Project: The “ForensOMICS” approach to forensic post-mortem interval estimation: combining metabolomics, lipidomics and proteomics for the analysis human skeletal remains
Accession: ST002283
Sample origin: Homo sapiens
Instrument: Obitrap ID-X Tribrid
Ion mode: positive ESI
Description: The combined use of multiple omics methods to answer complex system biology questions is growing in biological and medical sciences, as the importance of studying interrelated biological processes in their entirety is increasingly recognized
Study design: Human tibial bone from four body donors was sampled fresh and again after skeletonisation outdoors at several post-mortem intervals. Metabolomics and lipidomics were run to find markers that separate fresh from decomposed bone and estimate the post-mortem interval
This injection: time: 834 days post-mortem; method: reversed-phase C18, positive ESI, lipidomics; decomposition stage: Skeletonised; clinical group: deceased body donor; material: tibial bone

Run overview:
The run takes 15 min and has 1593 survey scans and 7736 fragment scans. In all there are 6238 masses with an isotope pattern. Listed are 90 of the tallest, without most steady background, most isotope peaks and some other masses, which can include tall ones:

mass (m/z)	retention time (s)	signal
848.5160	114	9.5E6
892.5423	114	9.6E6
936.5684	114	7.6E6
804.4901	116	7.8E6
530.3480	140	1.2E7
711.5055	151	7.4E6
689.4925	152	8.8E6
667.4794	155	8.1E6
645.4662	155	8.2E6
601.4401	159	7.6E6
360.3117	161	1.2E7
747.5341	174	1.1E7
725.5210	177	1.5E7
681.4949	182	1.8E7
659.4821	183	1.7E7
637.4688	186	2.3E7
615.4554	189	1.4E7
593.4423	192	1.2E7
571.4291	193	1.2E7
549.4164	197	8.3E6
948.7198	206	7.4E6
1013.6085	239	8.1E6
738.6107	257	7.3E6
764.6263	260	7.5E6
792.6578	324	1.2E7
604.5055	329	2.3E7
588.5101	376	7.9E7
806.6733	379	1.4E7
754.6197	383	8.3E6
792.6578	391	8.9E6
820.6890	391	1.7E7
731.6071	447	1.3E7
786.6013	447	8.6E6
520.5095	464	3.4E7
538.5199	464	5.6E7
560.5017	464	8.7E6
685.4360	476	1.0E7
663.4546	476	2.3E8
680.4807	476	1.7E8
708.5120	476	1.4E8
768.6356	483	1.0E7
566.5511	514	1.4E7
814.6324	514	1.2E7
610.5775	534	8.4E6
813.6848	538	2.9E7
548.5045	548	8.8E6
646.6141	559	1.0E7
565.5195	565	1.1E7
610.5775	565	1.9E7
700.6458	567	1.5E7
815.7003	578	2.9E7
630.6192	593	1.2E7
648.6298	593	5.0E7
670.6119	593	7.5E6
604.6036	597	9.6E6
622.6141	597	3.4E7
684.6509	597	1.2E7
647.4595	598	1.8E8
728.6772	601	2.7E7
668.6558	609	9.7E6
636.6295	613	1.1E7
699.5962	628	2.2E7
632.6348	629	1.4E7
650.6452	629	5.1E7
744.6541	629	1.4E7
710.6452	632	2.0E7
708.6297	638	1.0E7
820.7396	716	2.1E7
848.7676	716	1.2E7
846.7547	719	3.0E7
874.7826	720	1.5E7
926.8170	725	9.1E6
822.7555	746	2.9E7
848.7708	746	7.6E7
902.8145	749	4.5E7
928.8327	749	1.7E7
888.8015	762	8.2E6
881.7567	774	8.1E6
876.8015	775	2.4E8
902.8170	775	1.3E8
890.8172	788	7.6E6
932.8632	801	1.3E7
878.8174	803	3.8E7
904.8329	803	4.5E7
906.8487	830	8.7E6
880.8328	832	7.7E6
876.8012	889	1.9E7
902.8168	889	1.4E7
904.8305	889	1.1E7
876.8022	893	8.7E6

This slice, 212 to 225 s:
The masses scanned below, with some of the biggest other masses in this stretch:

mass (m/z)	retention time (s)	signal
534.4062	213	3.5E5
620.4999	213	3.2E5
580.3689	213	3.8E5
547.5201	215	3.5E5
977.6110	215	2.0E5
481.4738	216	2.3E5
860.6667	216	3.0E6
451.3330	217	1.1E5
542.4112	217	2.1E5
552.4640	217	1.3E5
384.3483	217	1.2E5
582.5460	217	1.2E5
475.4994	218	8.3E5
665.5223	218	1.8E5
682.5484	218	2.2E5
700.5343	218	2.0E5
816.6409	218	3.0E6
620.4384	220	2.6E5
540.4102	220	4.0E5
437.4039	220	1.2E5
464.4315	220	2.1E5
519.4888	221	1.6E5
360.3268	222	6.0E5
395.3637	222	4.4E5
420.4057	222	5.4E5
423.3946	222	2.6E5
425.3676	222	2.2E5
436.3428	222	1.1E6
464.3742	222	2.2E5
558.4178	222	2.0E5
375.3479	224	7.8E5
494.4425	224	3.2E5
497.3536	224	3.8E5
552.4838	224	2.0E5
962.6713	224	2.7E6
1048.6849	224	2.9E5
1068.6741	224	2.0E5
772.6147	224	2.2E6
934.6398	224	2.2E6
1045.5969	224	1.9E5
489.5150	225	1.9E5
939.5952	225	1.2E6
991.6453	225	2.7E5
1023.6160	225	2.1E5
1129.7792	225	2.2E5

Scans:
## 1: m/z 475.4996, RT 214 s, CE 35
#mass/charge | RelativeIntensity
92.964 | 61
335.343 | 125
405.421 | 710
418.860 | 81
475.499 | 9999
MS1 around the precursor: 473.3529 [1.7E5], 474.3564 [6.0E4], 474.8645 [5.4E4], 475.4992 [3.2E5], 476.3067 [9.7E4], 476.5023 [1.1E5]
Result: C32H63N2+; most likely C32H63N2 as [M]+. No structure assigned. Likely class: Azoles.
Annotated peaks: m/z 335.343 C22H43N2+; m/z 405.421 C27H53N2+; m/z 475.499 precursor

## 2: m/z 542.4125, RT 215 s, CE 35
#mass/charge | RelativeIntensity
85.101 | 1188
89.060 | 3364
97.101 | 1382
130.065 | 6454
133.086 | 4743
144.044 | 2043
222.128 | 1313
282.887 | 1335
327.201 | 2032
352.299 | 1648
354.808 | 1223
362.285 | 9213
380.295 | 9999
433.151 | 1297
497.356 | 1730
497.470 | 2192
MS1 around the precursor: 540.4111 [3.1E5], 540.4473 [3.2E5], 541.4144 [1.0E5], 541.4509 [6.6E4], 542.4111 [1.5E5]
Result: By mass alone: 130.065 C9H8N+, 97.101 C7H13+, 89.060 C4H9O2+, 85.101 C6H13+. Possible markers: 130.065 (indole methylene), 89.060 (polyethylene glycol unit).

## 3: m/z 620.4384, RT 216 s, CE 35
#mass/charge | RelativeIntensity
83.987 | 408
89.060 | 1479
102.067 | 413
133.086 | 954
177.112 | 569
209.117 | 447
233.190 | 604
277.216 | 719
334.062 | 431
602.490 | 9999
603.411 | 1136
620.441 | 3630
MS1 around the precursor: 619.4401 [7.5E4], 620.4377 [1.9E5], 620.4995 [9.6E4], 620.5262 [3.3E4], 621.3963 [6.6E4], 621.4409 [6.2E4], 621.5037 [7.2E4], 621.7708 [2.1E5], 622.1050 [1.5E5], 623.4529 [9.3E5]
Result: Ion formula C32H62NO10+; adduct and structure open. A better scan would help confirm this.

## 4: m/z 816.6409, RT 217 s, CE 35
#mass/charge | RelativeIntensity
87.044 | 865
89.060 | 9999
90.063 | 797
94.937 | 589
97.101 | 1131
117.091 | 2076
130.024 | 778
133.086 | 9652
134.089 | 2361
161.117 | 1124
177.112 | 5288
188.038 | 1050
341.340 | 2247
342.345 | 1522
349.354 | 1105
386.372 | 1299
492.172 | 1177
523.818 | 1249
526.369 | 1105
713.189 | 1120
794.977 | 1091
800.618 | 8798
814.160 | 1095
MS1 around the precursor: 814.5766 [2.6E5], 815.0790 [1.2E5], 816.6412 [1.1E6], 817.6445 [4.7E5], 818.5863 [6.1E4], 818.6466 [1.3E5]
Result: C42H90NO13+; most likely C42H86O13 as [M+NH4]+. No structure assigned.
Ranked candidates for C42H86O13 [M+NH4]+: 0.50 CCCCCCCCCCCCCCCCCCOCCOCCOCCOCCOCCOCCOCCOCCOCCOCCOCCOCCO; 0.03 CCCCCCCCC(CCCCCCCC)COCCOCCOCCOCCOCCOCCOCCOCCOCCOCCOCCOCCO; 0.47 none of these
Annotated peaks: m/z 87.044 C4H7O2+; m/z 89.060 C4H9O2+; m/z 97.101 C7H13+; m/z 117.091 C6H13O2+; m/z 161.117 C8H17O3+; m/z 177.112 C8H17O4+; m/z 341.340 C22H45O2+

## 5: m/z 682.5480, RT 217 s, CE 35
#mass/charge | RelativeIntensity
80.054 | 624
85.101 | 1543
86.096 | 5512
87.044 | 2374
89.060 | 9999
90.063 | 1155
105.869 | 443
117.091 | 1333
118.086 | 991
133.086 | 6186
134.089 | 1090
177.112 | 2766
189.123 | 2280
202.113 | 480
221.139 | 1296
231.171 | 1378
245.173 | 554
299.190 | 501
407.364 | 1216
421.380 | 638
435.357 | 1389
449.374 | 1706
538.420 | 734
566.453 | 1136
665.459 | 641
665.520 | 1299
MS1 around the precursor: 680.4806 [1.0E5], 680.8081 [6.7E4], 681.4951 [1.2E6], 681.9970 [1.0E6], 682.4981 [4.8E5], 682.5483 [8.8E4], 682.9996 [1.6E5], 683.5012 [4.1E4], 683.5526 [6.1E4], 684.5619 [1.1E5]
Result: Best ion formula, uncertain: C37H72N5O6+. The spectrum may be mixed.
Annotated peaks: m/z 85.101 C6H13+; m/z 86.096 C5H12N+; m/z 87.044 C4H7O2+; m/z 117.091 C6H13O2+; m/z 118.086 C5H12NO2+; m/z 189.123 C8H17N2O3+; m/z 231.171 C11H23N2O3+; m/z 407.364 C25H47N2O2+; m/z 435.357 C26H47N2O3+; m/z 449.374 C27H49N2O3+; m/z 538.420 C30H56N3O5+; m/z 566.453 C32H60N3O5+; m/z 665.520 C37H69N4O6+

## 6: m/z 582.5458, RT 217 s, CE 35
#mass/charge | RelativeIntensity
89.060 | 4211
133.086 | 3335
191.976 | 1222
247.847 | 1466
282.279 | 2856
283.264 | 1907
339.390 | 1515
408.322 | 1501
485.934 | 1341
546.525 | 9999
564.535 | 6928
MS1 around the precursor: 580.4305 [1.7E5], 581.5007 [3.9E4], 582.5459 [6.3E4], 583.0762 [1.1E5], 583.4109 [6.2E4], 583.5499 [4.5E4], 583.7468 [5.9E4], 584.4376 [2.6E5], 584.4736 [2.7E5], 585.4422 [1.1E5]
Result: C36H72NO4+; most likely C36H71NO4 as [M+H]+. No structure assigned. The spectrum may be mixed.
Annotated peaks: m/z 282.279 C18H36NO+; m/z 283.264 C18H35O2+; m/z 546.525 C36H68NO2+; m/z 564.535 C36H70NO3+

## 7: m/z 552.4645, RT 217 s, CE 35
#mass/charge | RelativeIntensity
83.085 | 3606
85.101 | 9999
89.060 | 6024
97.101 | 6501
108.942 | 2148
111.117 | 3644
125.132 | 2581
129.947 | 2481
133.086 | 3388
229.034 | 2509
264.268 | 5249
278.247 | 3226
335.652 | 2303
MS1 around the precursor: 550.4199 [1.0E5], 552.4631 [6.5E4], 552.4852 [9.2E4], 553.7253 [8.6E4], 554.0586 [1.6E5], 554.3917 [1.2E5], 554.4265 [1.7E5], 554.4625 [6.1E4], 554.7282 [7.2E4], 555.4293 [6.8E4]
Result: By mass alone: 125.132 C9H17+, 111.117 C8H15+, 97.101 C7H13+, 89.060 C4H9O2+, 85.101 C6H13+, 83.085 C6H11+. Possible markers: 89.060 (polyethylene glycol unit). The spectrum may be mixed.

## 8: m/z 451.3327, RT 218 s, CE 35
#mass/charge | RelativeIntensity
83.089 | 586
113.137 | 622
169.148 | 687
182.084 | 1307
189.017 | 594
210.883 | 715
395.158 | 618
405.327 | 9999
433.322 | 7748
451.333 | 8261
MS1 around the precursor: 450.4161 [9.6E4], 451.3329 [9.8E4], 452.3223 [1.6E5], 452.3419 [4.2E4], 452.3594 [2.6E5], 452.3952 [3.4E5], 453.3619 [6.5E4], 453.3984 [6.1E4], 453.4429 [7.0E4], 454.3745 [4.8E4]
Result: C29H43N2O2+; most likely C29H42N2O2 as [M+H]+. No structure assigned.
Ranked candidates for C29H42N2O2 [M+H]+: 0.13 O=C(O)CCCCCCCCCCCCCCCCCc1nccc2c1[nH]c1ccccc12 (in silico); 0.87 none of these
Annotated peaks: m/z 182.084 C12H10N2+•; m/z 405.327 C28H41N2+; m/z 433.322 C29H41N2O+; m/z 451.333 precursor

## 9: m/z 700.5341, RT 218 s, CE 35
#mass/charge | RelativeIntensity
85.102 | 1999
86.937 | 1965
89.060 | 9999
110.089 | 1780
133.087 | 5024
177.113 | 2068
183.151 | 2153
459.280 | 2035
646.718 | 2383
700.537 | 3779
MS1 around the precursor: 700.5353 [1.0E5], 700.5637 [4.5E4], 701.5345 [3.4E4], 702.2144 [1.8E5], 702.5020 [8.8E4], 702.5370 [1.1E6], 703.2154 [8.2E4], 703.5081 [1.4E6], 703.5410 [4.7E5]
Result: By mass alone: 89.060 C4H9O2+, 85.102 C6H13+. Possible markers: 89.060 (polyethylene glycol unit).

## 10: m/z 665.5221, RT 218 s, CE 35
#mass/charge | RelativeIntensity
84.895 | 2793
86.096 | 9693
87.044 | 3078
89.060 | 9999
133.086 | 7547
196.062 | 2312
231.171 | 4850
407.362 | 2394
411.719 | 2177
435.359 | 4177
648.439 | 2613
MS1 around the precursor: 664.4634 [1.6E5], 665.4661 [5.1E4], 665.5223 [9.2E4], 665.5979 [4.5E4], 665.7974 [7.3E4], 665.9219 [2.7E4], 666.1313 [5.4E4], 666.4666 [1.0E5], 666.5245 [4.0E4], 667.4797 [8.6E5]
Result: Best ion formula, uncertain: C37H69N4O6+. The spectrum may be mixed.
Annotated peaks: m/z 86.096 C5H12N+; m/z 87.044 C4H7O2+; m/z 196.062 C12H8N2O+•; m/z 231.171 C11H23N2O3+; m/z 407.362 C25H47N2O2+; m/z 435.359 C26H47N2O3+

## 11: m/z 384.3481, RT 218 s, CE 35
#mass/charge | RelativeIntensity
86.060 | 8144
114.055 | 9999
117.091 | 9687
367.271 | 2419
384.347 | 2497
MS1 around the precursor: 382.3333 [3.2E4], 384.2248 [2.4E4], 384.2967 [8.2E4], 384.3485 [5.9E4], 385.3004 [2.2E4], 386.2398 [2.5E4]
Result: Best ion formula, uncertain: C23H46NO3+. The spectrum may be mixed.
Ranked candidates for C23H45NO3 [M+H]+: 0.18 5-(octadecylamino)-5-oxopentanoic acid, CCCCCCCCCCCCCCCCCCNC(=O)CCCC(=O)O; 0.82 none of these
Annotated peaks: m/z 86.060 C4H8NO+; m/z 114.055 C5H8NO2+; m/z 117.091 C6H13O2+; m/z 384.347 precursor

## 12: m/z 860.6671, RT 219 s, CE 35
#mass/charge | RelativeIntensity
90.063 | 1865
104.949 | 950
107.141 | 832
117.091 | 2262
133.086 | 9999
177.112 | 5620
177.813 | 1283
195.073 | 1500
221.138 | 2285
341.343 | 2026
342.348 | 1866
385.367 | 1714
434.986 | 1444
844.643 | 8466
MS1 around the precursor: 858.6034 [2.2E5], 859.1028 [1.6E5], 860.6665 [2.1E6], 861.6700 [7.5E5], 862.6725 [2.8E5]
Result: Tentatively CCCCCCCCCCCCCCCCCCOCCOCCOCCOCCOCCOCCOCCOCCOCCOCCOCCOCCOCCO or a related isomer (C44H90O14, [M+NH4]+).
Annotated peaks: m/z 117.091 C6H13O2+; m/z 177.112 C8H17O4+; m/z 221.138 C10H21O5+; m/z 385.367 C24H49O3+

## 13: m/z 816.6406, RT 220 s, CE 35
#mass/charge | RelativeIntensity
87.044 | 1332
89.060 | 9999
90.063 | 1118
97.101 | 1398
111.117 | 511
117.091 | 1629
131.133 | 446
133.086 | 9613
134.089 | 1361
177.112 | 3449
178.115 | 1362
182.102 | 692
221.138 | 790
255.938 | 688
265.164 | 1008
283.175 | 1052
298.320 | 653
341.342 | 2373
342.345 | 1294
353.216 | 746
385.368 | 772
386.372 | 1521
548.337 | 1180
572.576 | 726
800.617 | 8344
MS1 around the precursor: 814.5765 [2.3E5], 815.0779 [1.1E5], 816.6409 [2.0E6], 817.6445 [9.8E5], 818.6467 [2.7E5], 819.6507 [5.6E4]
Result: C42H90NO13+; most likely C42H86O13 as [M+NH4]+. No structure assigned.
Ranked candidates for C42H86O13 [M+NH4]+: 0.50 CCCCCCCCCCCCCCCCCCOCCOCCOCCOCCOCCOCCOCCOCCOCCOCCOCCOCCO; 0.03 CCCCCCCCC(CCCCCCCC)COCCOCCOCCOCCOCCOCCOCCOCCOCCOCCOCCOCCO; 0.47 none of these
Annotated peaks: m/z 87.044 C4H7O2+; m/z 89.060 C4H9O2+; m/z 97.101 C7H13+; m/z 111.117 C8H15+; m/z 117.091 C6H13O2+; m/z 177.112 C8H17O4+; m/z 182.102 C6H16NO5+; m/z 221.138 C10H21O5+; m/z 265.164 C12H25O6+; m/z 283.175 C12H27O7+; m/z 341.342 C22H45O2+; m/z 353.216 C16H33O8+; m/z 385.368 C24H49O3+; m/z 572.576 C39H74NO+

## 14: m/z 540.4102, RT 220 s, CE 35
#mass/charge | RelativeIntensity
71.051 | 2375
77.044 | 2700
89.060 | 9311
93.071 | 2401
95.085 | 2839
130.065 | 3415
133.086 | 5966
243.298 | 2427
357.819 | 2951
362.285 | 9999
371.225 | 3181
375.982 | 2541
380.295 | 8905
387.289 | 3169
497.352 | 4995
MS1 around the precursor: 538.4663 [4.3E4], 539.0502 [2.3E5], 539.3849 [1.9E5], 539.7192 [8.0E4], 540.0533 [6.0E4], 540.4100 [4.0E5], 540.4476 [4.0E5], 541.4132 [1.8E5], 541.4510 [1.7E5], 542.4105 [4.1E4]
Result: By mass alone: 130.065 C9H8N+, 95.085 C7H11+, 89.060 C4H9O2+. Possible markers: 130.065 (indole methylene), 89.060 (polyethylene glycol unit). The spectrum may be mixed.

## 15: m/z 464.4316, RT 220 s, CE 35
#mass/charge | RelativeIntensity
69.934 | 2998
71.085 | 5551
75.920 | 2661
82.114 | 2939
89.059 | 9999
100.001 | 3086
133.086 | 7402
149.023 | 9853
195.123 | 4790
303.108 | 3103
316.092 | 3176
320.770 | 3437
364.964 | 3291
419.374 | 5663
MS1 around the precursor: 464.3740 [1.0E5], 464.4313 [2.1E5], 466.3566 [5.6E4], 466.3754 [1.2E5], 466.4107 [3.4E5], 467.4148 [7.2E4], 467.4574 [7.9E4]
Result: Best ion formula, uncertain: C26H58NO5+.

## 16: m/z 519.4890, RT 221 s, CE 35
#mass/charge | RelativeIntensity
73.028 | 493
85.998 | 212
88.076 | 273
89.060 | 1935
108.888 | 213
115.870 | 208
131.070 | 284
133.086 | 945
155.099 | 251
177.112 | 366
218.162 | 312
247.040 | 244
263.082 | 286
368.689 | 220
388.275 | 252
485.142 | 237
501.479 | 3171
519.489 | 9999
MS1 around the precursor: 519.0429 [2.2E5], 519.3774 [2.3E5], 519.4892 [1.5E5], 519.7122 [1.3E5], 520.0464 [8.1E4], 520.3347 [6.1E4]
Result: Mass differences fit H2O to 501.479. By mass alone: 131.070 C6H11O3+, 89.060 C4H9O2+, 73.028 C3H5O2+. Possible markers: 89.060 (polyethylene glycol unit). The spectrum may be mixed.

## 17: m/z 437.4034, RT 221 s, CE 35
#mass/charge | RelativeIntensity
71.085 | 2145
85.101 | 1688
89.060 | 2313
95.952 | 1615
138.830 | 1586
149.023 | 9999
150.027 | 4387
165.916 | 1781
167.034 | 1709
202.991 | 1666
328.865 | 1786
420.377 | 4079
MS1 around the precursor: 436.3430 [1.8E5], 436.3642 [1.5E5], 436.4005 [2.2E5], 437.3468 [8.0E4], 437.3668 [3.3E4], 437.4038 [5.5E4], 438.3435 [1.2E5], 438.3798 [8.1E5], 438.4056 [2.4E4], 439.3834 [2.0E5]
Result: Mass differences fit NH3 to 420.377. By mass alone: 89.060 C4H9O2+, 85.101 C6H13+, 71.085 C5H11+. Possible markers: 89.060 (polyethylene glycol unit). The spectrum may be mixed.

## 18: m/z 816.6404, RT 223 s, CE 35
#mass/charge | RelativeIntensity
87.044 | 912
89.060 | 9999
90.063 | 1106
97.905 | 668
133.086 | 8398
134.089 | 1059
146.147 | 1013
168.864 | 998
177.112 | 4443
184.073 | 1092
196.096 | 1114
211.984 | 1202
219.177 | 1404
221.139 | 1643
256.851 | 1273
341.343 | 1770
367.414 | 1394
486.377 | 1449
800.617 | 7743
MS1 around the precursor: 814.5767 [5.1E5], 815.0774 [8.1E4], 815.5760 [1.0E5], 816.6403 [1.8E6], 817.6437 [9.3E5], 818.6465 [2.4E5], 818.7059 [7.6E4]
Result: C42H90NO13+; most likely C42H86O13 as [M+NH4]+. No structure assigned.
Ranked candidates for C42H86O13 [M+NH4]+: 0.50 CCCCCCCCCCCCCCCCCCOCCOCCOCCOCCOCCOCCOCCOCCOCCOCCOCCOCCO; 0.03 CCCCCCCCC(CCCCCCCC)COCCOCCOCCOCCOCCOCCOCCOCCOCCOCCOCCOCCO; 0.47 none of these
Annotated peaks: m/z 87.044 C4H7O2+; m/z 89.060 C4H9O2+; m/z 177.112 C8H17O4+; m/z 196.096 C10H14NO3+; m/z 221.139 C10H21O5+

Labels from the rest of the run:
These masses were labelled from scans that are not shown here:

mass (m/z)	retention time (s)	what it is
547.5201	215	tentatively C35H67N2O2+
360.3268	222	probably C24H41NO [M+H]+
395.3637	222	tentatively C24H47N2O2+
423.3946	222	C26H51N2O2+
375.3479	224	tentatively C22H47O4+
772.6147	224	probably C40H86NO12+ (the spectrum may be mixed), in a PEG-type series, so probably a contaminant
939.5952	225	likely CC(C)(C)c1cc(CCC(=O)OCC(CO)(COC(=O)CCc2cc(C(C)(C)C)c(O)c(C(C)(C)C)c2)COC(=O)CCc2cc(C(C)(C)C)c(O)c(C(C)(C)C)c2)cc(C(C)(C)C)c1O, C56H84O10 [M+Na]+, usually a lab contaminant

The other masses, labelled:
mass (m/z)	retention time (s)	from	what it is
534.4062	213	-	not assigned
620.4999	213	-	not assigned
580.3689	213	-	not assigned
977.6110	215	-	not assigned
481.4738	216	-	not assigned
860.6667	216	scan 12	tentatively CCCCCCCCCCCCCCCCCCOCCOCCOCCOCCOCCOCCOCCOCCOCCOCCOCCOCCOCCO or an isomer, C44H90O14 [M+NH4]+, usually a lab contaminant
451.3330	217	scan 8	probably C29H42N2O2 [M+H]+
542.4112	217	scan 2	not assigned
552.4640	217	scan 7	not assigned
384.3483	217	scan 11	tentatively C23H46NO3+ (the spectrum may be mixed)
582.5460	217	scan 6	probably C36H71NO4 [M+H]+ (the spectrum may be mixed)
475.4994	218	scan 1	probably C32H63N2 [M]+
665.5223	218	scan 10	tentatively C37H69N4O6+ (the spectrum may be mixed)
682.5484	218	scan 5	tentatively C37H72N5O6+ (the spectrum may be mixed)
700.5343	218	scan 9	not assigned
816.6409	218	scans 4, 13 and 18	probably C42H86O13 [M+NH4]+, in a PEG-type series, so probably a contaminant
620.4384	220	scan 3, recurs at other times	probably C32H62NO10+ (perhaps background, or a peak's tail)
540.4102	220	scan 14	not assigned
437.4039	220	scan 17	not assigned
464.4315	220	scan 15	tentatively C26H58NO5+
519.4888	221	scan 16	not assigned
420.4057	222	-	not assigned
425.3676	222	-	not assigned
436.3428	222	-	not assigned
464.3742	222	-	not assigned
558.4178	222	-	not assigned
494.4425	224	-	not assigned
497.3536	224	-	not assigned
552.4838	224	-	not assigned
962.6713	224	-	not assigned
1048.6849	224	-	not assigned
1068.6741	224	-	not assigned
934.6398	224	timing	probably [M+NH4]+ of the molecule that gives 939.5952 (C56H84O10), usually a lab contaminant
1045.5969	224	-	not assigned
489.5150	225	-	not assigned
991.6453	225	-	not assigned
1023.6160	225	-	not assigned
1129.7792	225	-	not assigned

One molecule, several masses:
- At 225 s, 2 masses probably come from one molecule, likely CC(C)(C)c1cc(CCC(=O)OCC(CO)(COC(=O)CCc2cc(C(C)(C)C)c(O)c(C(C)(C)C)c2)COC(=O)CCc2cc(C(C)(C)C)c(O)c(C(C)(C)C)c2)cc(C(C)(C)C)c1O (C56H84O10), usually a lab contaminant: 939.5952 [M+Na]+ and 934.6398 [M+NH4]+.